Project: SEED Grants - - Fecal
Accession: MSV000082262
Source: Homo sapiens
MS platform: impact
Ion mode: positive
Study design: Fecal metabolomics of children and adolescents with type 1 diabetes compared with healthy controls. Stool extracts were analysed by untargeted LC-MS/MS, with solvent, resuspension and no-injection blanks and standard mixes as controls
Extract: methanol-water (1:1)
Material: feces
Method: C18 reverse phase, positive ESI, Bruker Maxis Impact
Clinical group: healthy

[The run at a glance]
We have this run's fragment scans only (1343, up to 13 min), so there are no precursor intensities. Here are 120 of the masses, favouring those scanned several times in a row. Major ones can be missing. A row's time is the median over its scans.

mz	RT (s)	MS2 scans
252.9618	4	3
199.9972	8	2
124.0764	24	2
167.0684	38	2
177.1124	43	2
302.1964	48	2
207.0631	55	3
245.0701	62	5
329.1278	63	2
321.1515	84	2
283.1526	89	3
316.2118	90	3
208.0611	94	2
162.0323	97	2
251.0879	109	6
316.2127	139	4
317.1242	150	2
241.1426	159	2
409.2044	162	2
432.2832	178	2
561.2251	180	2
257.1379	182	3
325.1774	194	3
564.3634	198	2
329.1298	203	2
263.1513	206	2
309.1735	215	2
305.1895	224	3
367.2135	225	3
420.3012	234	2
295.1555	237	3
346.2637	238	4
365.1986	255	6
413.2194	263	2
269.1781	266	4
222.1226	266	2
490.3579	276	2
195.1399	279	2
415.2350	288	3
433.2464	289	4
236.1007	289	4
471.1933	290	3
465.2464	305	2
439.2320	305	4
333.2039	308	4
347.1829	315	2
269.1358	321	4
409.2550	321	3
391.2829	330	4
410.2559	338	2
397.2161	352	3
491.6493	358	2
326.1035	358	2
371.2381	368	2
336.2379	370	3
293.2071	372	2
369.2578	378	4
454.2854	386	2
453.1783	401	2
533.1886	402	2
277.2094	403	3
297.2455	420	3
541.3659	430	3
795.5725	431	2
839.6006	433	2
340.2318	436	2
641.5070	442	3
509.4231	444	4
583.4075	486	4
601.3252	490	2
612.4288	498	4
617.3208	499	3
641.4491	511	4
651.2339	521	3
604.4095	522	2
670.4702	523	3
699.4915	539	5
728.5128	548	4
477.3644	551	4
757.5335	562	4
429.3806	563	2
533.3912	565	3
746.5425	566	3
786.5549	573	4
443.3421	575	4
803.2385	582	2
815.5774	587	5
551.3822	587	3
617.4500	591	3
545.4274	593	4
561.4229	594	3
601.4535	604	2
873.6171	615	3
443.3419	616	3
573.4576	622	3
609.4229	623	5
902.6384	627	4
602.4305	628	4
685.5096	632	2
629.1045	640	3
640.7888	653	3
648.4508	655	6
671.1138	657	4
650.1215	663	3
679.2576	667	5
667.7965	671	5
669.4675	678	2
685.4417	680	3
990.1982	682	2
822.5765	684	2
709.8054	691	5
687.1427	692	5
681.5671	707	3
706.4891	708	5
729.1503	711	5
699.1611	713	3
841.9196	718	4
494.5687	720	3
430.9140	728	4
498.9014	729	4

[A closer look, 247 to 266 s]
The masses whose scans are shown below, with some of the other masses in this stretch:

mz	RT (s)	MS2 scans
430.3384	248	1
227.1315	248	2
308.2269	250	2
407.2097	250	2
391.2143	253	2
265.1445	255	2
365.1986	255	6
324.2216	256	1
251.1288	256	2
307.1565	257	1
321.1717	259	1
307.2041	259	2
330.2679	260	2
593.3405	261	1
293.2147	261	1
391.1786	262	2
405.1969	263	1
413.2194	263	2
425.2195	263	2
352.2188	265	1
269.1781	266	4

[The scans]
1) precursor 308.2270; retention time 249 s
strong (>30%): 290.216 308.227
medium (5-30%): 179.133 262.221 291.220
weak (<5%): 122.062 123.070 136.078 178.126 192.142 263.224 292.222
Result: Losses from the precursor: H2O to 290.216, CH2O2 to 262.221. Formula: undetermined. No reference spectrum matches.

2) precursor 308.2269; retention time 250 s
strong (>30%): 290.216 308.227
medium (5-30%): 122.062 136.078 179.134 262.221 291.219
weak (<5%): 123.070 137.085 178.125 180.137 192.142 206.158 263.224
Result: Losses from the precursor: H2O to 290.216, CH2O2 to 262.221. Candidate ion formulas, none certain: C15H34NO3S+, score 0.09. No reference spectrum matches.

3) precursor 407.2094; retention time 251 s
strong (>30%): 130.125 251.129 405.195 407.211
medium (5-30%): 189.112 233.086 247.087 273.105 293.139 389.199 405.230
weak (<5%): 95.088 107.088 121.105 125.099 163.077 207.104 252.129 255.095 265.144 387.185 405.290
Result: Losses from the precursor: H2O to 389.199. Fragments with one fitting formula: 130.125 C7H16NO+. Formula: undetermined. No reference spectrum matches.

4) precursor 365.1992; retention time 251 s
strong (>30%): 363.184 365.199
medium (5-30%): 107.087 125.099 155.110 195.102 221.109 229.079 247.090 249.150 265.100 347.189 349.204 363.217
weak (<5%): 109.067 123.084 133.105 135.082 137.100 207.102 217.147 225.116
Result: Losses from the precursor: H2O to 347.189. Best ion formula, uncertain: C20H29O6+. This scan alone may not settle the call.

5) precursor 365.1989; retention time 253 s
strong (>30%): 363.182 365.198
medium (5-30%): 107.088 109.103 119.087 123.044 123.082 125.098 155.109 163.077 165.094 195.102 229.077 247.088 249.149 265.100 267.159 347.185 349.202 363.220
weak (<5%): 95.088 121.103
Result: Losses from the precursor: H2O to 347.185. Best ion formula, uncertain: C20H29O6+. This scan alone may not settle the call.

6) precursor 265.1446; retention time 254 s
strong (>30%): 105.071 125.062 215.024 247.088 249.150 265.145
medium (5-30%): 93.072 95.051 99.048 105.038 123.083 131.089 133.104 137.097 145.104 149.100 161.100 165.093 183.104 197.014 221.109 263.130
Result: Losses from the precursor: C5H8O4 to 133.104. Best ion formula, uncertain: C15H21O4+. Much of the strong signal is not assigned to this ion.

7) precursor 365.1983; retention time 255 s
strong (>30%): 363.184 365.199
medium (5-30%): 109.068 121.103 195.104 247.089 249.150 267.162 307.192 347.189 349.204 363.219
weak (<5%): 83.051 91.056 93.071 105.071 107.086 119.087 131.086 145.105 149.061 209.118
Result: Losses from the precursor: H2O to 347.189. Best ion formula, uncertain: C20H29O6+.

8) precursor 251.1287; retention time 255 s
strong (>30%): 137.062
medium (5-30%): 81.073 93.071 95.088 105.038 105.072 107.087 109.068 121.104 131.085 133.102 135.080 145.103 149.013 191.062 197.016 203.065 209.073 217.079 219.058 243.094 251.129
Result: Best ion formula, uncertain: C14H19O4+. This scan alone may not settle the call. Much of the strong signal is not assigned to this ion.

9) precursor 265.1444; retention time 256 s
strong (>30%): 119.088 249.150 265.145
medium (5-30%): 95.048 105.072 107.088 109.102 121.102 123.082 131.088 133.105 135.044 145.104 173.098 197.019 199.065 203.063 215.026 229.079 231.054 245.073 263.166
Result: Losses from the precursor: C6H10O4 to 119.088. Best ion formula, uncertain: C15H21O4+.

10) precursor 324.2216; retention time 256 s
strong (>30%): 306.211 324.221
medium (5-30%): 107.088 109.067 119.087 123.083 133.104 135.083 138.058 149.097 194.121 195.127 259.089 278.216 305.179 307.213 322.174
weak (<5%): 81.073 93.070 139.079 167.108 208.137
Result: Losses from the precursor: H2O to 306.211, CH2O2 to 278.216. Composition C18H30NO4+; not identified further. This scan alone may not settle the call.

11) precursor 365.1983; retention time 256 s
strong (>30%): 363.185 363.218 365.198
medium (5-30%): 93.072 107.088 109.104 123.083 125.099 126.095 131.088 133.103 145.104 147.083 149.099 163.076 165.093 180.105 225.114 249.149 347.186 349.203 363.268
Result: Losses from the precursor: H2O to 347.186. Best ion formula, uncertain: C20H29O6+. This scan alone may not settle the call.

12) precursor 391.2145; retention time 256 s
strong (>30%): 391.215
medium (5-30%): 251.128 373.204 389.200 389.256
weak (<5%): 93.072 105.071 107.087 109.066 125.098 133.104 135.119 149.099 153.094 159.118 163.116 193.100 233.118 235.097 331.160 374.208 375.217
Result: Losses from the precursor: H2O to 373.204. Best ion formula, uncertain: C20H32NaO6+. This scan alone may not settle the call.

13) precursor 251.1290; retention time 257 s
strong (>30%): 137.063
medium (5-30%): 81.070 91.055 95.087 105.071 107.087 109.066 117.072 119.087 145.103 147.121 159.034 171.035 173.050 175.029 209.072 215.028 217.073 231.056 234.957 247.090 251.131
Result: Losses from the precursor: C5H8O4 to 119.087, C6H10O4 to 105.071. Best ion formula, uncertain: C14H19O4+. Much of the strong signal is not assigned to this ion.

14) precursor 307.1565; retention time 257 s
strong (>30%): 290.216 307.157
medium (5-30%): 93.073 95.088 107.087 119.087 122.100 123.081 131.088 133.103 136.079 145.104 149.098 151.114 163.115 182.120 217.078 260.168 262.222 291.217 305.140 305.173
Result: Losses from the precursor: C6H10O5 to 145.104. Fragments with one fitting formula: 107.087 C8H11+. Formula: undetermined. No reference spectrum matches.

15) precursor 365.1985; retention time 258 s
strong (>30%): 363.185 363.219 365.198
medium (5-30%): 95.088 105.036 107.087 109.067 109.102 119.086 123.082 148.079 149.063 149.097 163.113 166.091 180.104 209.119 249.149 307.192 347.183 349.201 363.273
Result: Best ion formula, uncertain: C20H29O6+. This scan alone may not settle the call.

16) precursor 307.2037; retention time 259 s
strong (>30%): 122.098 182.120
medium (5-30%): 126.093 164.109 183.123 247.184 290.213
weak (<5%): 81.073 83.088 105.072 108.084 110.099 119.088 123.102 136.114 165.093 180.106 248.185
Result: Losses from the precursor: C2H4O2 to 247.184. Fragments with one fitting formula: 122.098 C8H12N+. Formula: undetermined. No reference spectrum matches.

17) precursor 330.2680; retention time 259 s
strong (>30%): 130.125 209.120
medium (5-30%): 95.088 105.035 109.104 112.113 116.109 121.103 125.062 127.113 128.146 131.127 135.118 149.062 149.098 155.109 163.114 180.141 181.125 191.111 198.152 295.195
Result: Best ion formula, uncertain: C18H36NO4+. This scan alone may not settle the call. Much of the strong signal is not assigned to this ion.

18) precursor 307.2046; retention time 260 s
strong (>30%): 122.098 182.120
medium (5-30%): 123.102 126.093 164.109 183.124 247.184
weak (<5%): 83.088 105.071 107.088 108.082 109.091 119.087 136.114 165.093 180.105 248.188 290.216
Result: Losses from the precursor: C2H4O2 to 247.184. Best ion formula, uncertain: C17H27N2O3+. (p = 0.51)

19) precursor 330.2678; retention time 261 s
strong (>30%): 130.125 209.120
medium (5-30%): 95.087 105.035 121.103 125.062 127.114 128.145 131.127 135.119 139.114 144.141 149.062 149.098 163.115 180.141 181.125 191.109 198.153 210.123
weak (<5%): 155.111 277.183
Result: Best ion formula, uncertain: C18H36NO4+. This scan alone may not settle the call. (p = 0.82)

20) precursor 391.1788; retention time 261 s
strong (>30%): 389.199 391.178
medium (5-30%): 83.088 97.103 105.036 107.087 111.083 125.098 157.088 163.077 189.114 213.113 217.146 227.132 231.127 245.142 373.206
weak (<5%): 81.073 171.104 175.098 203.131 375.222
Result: Fragments with one fitting formula: 125.098 C8H13O+, 107.087 C8H11+, 97.103 C7H13+. Formula: undetermined. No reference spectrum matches.

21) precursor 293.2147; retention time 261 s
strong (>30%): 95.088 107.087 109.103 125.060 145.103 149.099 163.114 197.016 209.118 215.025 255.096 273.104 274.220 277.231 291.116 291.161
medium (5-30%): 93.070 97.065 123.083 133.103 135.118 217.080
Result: Best ion formula, uncertain: C18H29O3+. This scan alone may not settle the call.

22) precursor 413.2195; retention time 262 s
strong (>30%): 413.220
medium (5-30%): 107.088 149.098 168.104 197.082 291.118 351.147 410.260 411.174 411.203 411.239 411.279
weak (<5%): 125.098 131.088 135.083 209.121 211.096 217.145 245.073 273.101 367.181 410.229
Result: Losses from the precursor: C2H6O to 367.181. Best ion formula, uncertain: C19H34NaO8+. Another ion of the same compound would help confirm this.

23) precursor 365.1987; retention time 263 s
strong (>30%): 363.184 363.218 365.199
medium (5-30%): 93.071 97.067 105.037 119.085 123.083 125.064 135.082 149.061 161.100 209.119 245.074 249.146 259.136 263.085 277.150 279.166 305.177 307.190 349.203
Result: Best ion formula, uncertain: C20H29O6+. This scan alone may not settle the call.

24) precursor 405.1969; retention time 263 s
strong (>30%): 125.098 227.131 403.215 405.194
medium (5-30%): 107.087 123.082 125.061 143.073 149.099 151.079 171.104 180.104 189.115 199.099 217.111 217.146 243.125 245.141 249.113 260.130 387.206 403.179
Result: Fragments with one fitting formula: 125.098 C8H13O+, 123.082 C8H11O+, 107.087 C8H11+. Formula: undetermined. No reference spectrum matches.

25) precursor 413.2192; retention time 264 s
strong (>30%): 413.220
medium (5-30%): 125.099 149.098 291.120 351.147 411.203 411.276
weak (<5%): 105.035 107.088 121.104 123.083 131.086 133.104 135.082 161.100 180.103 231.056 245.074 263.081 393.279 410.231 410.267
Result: Best ion formula, uncertain: C19H34NaO8+. Another ion of the same compound would help confirm this.

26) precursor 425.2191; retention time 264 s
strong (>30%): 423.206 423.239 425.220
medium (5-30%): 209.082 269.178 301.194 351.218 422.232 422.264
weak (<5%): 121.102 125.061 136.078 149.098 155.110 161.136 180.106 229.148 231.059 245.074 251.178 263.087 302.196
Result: Losses from the precursor: C2H2O3 to 351.218. Fragments with one fitting formula: 121.102 C9H13+. Formula: undetermined. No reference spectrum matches.

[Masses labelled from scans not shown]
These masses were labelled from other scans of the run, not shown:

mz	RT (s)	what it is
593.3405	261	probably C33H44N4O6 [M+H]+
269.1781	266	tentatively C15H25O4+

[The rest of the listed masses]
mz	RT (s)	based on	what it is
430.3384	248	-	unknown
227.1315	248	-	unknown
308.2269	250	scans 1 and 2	unknown
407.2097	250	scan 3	unknown
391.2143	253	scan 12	tentatively C20H32NaO6+
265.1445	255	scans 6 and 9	tentatively C15H21O4+ (the spectrum may be mixed)
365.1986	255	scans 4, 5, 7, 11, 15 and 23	tentatively C20H29O6+
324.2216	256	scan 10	probably C18H30NO4+
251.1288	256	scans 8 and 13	tentatively C14H19O4+ (the spectrum may be mixed)
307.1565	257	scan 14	unknown
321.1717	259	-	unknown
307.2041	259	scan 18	tentatively C17H27N2O3+
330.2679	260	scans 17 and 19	tentatively C18H36NO4+ (the spectrum may be mixed)
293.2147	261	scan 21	tentatively C18H29O3+
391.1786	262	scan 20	unknown
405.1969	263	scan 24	unknown
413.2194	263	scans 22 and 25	tentatively C19H34NaO8+
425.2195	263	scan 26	unknown
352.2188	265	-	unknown